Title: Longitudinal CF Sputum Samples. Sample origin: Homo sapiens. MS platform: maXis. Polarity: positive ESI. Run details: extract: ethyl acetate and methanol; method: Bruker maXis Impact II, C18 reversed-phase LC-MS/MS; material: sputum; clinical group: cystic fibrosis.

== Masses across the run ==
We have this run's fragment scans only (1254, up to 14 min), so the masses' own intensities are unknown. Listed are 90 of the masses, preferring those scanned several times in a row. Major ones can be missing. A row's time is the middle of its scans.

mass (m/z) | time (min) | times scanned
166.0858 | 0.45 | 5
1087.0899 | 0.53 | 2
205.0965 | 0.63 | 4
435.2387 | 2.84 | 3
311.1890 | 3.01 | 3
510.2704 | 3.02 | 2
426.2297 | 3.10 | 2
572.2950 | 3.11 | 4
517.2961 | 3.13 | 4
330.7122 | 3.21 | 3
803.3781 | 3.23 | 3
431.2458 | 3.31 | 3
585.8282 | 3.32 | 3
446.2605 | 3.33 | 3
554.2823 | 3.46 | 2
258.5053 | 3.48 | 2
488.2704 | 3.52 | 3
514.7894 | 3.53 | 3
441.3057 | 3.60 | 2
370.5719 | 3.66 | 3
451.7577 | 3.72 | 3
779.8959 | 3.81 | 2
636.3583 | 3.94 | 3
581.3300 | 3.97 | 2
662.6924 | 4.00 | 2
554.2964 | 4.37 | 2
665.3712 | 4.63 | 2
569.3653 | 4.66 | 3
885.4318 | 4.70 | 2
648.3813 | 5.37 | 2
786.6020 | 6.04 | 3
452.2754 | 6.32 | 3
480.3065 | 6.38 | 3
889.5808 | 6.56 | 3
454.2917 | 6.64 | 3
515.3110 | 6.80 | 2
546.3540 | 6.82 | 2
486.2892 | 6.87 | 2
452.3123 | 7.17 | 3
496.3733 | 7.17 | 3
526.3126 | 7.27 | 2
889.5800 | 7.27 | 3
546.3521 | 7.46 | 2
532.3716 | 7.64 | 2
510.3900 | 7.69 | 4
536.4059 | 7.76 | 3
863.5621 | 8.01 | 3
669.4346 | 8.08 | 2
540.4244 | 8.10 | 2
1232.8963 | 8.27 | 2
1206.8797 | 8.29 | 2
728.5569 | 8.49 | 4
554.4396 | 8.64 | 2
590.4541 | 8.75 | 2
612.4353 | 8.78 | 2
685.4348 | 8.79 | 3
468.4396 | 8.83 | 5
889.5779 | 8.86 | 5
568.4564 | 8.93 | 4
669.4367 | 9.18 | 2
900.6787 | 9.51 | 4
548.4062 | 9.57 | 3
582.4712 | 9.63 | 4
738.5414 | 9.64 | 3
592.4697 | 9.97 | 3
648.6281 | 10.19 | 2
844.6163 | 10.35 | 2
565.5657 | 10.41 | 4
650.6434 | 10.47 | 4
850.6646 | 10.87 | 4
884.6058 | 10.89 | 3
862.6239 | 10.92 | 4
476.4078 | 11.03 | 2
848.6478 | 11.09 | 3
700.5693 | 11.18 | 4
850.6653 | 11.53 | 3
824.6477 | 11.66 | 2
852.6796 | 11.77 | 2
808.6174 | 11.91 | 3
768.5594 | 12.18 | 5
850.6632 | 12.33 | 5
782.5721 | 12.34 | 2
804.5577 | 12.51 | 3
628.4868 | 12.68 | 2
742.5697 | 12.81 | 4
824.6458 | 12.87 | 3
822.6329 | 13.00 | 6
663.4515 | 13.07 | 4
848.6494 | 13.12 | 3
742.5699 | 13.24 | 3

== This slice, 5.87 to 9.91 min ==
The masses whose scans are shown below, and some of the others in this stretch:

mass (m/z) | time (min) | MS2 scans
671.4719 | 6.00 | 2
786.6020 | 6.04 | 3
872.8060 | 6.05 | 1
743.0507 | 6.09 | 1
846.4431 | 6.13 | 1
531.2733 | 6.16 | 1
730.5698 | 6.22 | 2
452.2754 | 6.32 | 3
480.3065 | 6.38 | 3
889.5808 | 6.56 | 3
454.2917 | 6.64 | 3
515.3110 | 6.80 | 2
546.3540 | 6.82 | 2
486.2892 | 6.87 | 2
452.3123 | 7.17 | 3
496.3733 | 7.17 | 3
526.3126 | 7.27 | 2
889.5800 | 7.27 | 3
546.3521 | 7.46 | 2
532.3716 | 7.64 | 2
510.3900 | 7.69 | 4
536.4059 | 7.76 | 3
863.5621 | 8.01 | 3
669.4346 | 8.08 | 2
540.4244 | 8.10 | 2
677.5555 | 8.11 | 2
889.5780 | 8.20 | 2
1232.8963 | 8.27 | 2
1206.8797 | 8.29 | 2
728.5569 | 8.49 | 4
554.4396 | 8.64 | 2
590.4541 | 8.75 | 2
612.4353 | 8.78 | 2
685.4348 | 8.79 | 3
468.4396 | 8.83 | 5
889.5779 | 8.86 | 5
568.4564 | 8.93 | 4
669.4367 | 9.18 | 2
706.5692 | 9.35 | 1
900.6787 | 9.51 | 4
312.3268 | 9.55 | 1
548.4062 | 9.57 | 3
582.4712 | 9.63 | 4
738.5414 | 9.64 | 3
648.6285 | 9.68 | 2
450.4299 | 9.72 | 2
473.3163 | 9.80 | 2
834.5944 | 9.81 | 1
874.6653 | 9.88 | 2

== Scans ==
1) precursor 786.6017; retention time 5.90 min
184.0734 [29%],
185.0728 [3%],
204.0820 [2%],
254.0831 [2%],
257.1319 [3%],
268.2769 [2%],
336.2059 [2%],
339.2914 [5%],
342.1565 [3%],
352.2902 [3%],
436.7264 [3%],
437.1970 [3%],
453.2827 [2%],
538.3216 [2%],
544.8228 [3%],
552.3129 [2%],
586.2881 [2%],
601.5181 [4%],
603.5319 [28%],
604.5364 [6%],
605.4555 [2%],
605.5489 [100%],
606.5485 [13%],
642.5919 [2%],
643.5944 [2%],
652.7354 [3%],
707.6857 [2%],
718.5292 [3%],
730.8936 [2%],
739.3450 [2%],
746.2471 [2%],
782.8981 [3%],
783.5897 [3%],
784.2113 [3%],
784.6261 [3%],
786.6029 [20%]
Ion formula probably C44H85NO8P+. This scan alone may not settle the call. (p = 0.82).
Peaks: m/z 786.6029 C44H85NO8P+ (precursor); m/z 605.5489 C39H73O4+ (C5H12NO4P lost); m/z 603.5319 C39H71O4+ (C5H14NO4P lost)

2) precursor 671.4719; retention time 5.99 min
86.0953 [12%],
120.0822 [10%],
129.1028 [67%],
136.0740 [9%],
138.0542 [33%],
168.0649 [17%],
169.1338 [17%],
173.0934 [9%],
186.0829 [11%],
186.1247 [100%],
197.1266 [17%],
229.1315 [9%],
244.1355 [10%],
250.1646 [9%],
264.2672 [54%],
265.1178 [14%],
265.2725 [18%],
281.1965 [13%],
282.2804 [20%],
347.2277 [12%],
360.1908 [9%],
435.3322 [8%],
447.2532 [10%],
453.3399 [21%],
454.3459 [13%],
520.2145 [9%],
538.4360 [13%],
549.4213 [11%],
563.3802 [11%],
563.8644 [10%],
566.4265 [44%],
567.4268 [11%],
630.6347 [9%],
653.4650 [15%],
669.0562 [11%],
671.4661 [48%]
Likely formula C33H62N6O8 ([M+H]+, ion C33H63N6O8+). This scan alone may not settle the call. (p = 0.74).
Peaks: m/z 671.4661 C33H63N6O8+ (precursor); m/z 566.4265 C30H56N5O5+ (C3H7NO3 lost); m/z 563.3802 C30H51N4O6+; m/z 549.4213 C27H57N4O7+ (C6H6N2O lost); m/z 538.4360 C32H54N6O+•; m/z 447.2532 C18H35N6O7+; m/z 360.1908 C19H26N3O4+; m/z 347.2277 C15H31N4O5+; m/z 265.1178 C13H17N2O4+; m/z 264.2672 C18H34N+; m/z 197.1266 C8H15N5O+•; m/z 169.1338 C9H17N2O+; m/z 168.0649 C8H10NO3+; m/z 138.0542 C7H8NO2+; m/z 129.1028 C6H13N2O+; m/z 86.0953 C5H12N+

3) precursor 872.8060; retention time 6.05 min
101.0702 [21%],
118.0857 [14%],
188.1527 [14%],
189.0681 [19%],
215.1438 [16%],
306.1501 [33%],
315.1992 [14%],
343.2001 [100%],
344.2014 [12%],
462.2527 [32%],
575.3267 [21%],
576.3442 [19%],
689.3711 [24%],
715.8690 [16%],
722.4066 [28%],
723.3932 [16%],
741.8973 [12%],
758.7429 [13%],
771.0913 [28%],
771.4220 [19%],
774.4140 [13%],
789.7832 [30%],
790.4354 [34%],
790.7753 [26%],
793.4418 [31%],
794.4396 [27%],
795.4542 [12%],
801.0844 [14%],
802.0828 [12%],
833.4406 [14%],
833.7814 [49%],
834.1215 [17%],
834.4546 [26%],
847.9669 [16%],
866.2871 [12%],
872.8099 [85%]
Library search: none. Formula: undetermined. By mass alone: 118.0857 C5H12NO2+, 101.0702 C4H9N2O+.

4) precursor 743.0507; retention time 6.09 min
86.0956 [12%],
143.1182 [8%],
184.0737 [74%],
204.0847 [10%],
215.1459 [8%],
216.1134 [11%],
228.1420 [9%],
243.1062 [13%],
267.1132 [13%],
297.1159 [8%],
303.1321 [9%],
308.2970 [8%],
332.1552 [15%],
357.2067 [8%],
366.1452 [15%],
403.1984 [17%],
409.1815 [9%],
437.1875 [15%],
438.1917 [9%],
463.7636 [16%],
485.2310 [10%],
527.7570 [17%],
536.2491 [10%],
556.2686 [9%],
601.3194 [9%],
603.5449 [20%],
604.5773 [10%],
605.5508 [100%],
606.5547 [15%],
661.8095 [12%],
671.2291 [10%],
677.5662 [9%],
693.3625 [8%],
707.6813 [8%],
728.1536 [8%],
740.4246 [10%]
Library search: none. Formula: undetermined. By mass alone: 143.1182 C7H15N2O+, 86.0956 C5H12N+.

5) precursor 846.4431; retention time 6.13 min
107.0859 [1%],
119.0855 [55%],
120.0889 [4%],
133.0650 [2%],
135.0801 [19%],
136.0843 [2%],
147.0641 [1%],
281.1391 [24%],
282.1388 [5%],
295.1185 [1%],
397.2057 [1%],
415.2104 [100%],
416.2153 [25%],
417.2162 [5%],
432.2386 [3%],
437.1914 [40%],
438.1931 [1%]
Ion formula probably C48H64NO12+. Another ion of the same compound would help confirm this. (p = 0.58).
Peaks: m/z 415.2104 C24H31O6+; m/z 135.0801 C9H11O+; m/z 119.0855 C9H11+

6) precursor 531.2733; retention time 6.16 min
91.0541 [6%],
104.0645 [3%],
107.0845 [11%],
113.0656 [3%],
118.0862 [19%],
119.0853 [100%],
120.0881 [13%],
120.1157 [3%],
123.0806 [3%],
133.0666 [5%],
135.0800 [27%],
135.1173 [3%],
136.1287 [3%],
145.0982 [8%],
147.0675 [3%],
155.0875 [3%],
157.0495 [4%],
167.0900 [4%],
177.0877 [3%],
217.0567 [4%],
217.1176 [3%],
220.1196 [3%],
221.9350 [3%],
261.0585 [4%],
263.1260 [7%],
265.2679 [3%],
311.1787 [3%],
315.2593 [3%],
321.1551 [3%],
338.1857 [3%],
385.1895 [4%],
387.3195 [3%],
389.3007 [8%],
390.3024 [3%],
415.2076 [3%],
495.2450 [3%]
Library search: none. Formula: undetermined. By mass alone: 135.0800 C9H11O+, 119.0853 C9H11+, 118.0862 C5H12NO2+, 91.0541 C7H7+.

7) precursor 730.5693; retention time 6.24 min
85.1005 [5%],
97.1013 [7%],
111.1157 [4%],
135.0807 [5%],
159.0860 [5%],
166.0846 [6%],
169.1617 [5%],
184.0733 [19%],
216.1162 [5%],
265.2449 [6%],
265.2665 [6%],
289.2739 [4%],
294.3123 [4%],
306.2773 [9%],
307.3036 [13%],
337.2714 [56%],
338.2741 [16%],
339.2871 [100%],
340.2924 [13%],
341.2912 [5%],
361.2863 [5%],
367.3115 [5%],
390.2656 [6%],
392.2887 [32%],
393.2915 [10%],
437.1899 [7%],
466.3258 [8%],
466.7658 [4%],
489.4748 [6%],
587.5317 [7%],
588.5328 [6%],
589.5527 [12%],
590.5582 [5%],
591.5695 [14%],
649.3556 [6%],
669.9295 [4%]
Ion formula C41H81NO7P+; adduct and structure open. This scan alone may not settle the call.

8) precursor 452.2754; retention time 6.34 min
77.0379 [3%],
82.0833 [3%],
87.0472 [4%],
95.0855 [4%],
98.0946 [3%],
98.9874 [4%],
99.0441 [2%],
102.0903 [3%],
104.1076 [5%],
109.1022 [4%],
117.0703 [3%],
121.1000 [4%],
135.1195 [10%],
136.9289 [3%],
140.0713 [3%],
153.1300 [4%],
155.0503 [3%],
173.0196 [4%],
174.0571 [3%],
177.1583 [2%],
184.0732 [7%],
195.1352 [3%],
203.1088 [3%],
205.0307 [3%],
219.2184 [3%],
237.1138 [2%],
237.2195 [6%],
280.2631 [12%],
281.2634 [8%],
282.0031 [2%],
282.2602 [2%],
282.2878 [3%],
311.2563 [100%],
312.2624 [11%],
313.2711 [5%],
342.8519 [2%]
Ion formula C21H43NO7P+; adduct and structure open. (p = 0.99). Class: Glycerophospholipids.
Peaks: m/z 311.2563 C19H35O3+ (C2H8NO4P lost); m/z 280.2631 C18H34NO+ (C3H9O6P lost); m/z 104.1076 C5H14NO+; m/z 95.0855 C7H11+

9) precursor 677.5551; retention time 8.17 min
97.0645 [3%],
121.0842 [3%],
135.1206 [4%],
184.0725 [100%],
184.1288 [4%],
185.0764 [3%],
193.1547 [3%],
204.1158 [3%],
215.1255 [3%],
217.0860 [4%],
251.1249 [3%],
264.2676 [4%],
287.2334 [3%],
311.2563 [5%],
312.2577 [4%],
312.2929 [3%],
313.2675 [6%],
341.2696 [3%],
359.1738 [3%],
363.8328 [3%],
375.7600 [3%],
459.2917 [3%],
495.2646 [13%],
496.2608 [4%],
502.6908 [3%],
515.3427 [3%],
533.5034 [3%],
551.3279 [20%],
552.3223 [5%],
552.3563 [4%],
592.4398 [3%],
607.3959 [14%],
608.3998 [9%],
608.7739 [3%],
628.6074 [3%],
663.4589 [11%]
sphingomyelin; SM 32:0;O2; C37H77N2O6P; [M+H]+.
Peaks: m/z 311.2563 C19H35O3+; m/z 264.2676 C18H34N+

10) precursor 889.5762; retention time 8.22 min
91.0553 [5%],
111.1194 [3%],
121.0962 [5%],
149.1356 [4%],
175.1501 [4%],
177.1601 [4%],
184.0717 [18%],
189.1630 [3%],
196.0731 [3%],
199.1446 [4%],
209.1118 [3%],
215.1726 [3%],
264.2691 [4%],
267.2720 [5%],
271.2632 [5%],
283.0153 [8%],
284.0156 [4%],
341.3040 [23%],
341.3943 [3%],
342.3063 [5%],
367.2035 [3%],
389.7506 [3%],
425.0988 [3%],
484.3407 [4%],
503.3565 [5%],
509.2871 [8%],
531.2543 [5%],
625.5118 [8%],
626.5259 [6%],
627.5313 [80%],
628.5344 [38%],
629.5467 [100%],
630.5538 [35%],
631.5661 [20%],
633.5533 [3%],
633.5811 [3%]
Likely formula C47H85O13P ([M+H]+, ion C47H86O13P+). (p = 0.92). Class: Glycerophospholipids.
Peaks: m/z 631.5661 C41H75O4+; m/z 629.5467 C41H73O4+; m/z 627.5313 C41H71O4+; m/z 531.2543 C22H44O12P+; m/z 509.2871 C24H46O9P+; m/z 503.3565 C27H51O8+; m/z 341.3040 C21H41O3+; m/z 283.0153 C15H8O4P+; m/z 271.2632 C17H35O2+

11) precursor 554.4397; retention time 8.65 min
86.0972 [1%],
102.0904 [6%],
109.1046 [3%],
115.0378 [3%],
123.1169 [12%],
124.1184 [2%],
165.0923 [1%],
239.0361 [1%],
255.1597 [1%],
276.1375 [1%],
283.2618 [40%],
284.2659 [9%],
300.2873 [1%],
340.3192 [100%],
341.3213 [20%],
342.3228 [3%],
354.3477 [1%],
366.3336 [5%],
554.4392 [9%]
Ion formula C32H60NO6+; adduct and structure open. (p = 0.96). Class: Fatty Acyls.
Peaks: m/z 554.4392 C32H60NO6+ (precursor); m/z 340.3192 C21H42NO2+; m/z 283.2618 C18H35O2+; m/z 123.1169 C9H15+; m/z 102.0904 C5H12NO+

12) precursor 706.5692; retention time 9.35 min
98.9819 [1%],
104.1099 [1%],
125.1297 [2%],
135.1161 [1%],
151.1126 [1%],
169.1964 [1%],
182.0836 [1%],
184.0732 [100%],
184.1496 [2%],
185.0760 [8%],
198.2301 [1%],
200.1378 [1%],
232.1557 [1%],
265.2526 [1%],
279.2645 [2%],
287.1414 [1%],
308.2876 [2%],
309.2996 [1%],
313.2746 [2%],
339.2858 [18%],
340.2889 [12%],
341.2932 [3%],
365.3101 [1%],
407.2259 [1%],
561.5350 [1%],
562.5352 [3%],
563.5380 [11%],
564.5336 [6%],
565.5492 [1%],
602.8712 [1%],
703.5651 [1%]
ether phosphatidylcholine; PC O-31:0; C39H80NO7P; [M+H]+.
Peaks: m/z 564.5336 C36H70NO3+; m/z 563.5380 C37H71O3+

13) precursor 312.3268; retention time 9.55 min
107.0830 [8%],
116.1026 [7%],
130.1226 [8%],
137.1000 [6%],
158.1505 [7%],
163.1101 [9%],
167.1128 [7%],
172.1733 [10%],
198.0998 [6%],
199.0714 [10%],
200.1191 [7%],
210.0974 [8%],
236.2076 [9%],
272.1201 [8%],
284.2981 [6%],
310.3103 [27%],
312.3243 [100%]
Ion formula probably C20H42NO+. This scan alone may not settle the call.

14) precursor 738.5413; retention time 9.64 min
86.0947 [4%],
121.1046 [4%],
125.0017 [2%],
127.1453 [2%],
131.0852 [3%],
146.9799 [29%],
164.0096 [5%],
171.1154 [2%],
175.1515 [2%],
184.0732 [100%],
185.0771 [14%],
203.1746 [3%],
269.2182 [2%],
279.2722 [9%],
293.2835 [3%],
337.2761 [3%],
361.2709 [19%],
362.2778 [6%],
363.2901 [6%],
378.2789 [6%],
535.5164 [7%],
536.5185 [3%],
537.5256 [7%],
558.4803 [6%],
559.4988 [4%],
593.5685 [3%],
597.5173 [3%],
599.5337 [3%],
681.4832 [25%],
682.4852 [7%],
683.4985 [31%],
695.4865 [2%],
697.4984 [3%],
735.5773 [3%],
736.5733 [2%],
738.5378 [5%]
Likely formula C42H76NO7P ([M+H]+, ion C42H77NO7P+). (p = 0.90). Class: Glycerophospholipids.
Peaks: m/z 738.5378 C42H77NO7P+ (precursor); m/z 683.4985 C39H72O7P+ (C3H5N lost); m/z 681.4832 C39H70O7P+ (C3H7N lost); m/z 378.2789 C26H36NO+; m/z 363.2901 C23H39O3+; m/z 164.0096 C4H7NO4P+

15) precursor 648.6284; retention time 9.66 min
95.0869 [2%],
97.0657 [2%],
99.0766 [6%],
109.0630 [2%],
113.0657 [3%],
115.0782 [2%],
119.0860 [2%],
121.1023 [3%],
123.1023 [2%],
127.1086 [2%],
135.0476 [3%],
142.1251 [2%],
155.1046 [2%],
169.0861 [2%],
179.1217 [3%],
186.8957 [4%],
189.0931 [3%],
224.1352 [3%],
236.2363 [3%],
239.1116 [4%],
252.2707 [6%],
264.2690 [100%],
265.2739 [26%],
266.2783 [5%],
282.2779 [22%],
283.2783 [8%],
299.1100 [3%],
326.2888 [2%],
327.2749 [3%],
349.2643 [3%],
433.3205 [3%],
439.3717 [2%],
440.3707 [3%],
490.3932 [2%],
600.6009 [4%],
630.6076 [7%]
Cer 18:1;O2/24:1, C42H81NO3, [M+H]+; ceramide by its class-specific fragments.
Peaks: m/z 282.2779 C18H36NO+; m/z 264.2690 C18H34N+

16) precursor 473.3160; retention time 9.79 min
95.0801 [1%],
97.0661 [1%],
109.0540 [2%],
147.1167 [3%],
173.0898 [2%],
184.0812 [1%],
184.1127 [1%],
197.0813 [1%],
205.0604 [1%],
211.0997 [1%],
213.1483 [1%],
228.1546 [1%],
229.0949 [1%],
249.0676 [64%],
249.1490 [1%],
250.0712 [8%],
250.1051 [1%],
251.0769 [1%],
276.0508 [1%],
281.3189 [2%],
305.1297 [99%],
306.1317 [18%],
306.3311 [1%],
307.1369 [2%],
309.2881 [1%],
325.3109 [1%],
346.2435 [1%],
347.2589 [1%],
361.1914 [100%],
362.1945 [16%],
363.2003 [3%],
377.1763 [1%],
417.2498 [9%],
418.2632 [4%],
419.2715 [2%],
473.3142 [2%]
Likely formula C29H45O3P ([M+H]+, ion C29H46O3P+). (p = 0.93). Class: Benzene and substituted derivatives.
Peaks: m/z 473.3142 C29H46O3P+ (precursor); m/z 361.1914 C21H30O3P+ (C8H16 lost); m/z 305.1297 C17H22O3P+ (C12H24 lost); m/z 249.0676 C13H14O3P+
Chance of each structure for C29H45O3P [M+H]+: CC(C)(C)c1ccc(OP(C)(=O)Oc2ccc(C(C)(C)C)cc2C(C)(C)C)c(C(C)(C)C)c1, p=25%; bis(2,4-ditert-butylphenyl) methyl phosphite, COP(Oc1ccc(C(C)(C)C)cc1C(C)(C)C)Oc1ccc(C(C)(C)C)cc1C(C)(C)C, p=14%; Cc1cc(C(C)(C)C)c(OP(O)Oc2ccc(C(C)(C)C)cc2C(C)(C)C)c(C(C)(C)C)c1, p=11%; something else, p=50%

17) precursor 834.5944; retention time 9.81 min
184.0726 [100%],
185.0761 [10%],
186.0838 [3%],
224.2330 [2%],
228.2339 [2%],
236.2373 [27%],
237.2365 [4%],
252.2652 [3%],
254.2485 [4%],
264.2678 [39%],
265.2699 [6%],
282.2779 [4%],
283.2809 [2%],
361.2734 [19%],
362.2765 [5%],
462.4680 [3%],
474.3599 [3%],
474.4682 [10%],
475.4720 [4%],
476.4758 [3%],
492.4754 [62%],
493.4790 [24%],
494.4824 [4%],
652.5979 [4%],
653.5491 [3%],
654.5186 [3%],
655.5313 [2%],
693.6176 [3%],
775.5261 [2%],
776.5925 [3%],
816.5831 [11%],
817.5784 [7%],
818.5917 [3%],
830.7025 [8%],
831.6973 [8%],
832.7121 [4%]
[M+H]+ of PC 40:6, C48H84NO8P (rule-based lipid annotation).
Peaks: m/z 492.4754 C32H62NO2+; m/z 361.2734 C23H37O3+; m/z 282.2779 C18H36NO+; m/z 264.2678 C18H34N+; m/z 236.2373 C16H30N+

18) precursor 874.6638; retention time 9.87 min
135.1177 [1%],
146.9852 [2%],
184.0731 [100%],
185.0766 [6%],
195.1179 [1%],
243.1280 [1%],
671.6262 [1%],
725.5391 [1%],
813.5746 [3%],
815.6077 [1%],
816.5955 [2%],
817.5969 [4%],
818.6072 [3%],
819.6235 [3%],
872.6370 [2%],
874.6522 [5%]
Lipid: PC O-44:7 (C52H92NO7P, [M+H]+).

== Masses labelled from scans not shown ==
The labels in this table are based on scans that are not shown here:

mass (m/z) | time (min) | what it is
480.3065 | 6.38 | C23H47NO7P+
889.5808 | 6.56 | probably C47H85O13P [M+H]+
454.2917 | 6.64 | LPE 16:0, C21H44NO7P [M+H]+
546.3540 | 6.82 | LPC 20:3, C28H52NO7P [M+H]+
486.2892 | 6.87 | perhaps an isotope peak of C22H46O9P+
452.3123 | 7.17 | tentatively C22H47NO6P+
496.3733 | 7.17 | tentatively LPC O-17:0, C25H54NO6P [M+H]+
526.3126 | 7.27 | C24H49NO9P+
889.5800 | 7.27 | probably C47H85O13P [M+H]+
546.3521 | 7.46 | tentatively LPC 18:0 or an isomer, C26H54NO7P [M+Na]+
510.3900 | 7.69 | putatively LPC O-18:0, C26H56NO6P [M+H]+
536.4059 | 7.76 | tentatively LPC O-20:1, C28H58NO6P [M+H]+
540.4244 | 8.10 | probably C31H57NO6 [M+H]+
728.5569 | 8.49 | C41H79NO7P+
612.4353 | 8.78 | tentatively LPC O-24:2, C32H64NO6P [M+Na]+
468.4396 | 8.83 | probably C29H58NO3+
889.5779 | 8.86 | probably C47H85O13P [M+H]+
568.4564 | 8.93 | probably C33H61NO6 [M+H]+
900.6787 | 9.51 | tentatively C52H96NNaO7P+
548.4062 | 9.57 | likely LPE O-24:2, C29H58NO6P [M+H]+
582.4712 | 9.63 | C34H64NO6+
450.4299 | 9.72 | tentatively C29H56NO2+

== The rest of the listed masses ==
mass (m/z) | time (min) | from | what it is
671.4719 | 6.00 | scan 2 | probably C33H62N6O8 [M+H]+
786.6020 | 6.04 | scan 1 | tentatively C44H85NO8P+
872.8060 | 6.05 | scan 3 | unassigned
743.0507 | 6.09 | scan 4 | unassigned
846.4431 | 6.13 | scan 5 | tentatively C48H64NO12+
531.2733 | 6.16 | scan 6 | unassigned
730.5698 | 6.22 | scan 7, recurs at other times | probably C41H81NO7P+ (perhaps background, or a peak's tail)
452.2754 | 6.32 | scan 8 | C21H43NO7P+
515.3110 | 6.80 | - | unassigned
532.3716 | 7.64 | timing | probably [M+Na]+ of the molecule that gives 510.3900 (putatively LPC O-18:0)
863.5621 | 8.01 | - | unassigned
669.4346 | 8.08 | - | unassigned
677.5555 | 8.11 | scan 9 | SM 32:0;O2, C37H77N2O6P [M+H]+
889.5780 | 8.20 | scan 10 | probably C47H85O13P [M+H]+
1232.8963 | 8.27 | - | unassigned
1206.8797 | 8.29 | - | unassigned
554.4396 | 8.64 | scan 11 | C32H60NO6+
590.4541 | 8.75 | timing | probably [M+H]+ of the molecule that gives 612.4353 (tentatively LPC O-24:2)
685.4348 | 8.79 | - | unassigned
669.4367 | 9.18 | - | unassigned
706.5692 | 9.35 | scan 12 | PC O-31:0, C39H80NO7P [M+H]+
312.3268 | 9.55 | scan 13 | tentatively C20H42NO+
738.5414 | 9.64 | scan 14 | probably C42H76NO7P [M+H]+
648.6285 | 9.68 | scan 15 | Cer 18:1;O2/24:1, C42H81NO3 [M+H]+
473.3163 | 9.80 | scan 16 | probably C29H45O3P [M+H]+
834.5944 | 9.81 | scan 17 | PC 40:6, C48H84NO8P [M+H]+
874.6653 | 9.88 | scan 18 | PC O-44:7, C52H92NO7P [M+H]+

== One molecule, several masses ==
- At 7.69 min, 2 masses probably come from one molecule, putatively LPC O-18:0 (C26H56NO6P): 510.3900 [M+H]+ and 532.3716 [M+Na]+.
- At 8.78 min, 2 masses probably come from one molecule, tentatively LPC O-24:2 (C32H64NO6P): 612.4353 [M+Na]+ and 590.4541 [M+H]+.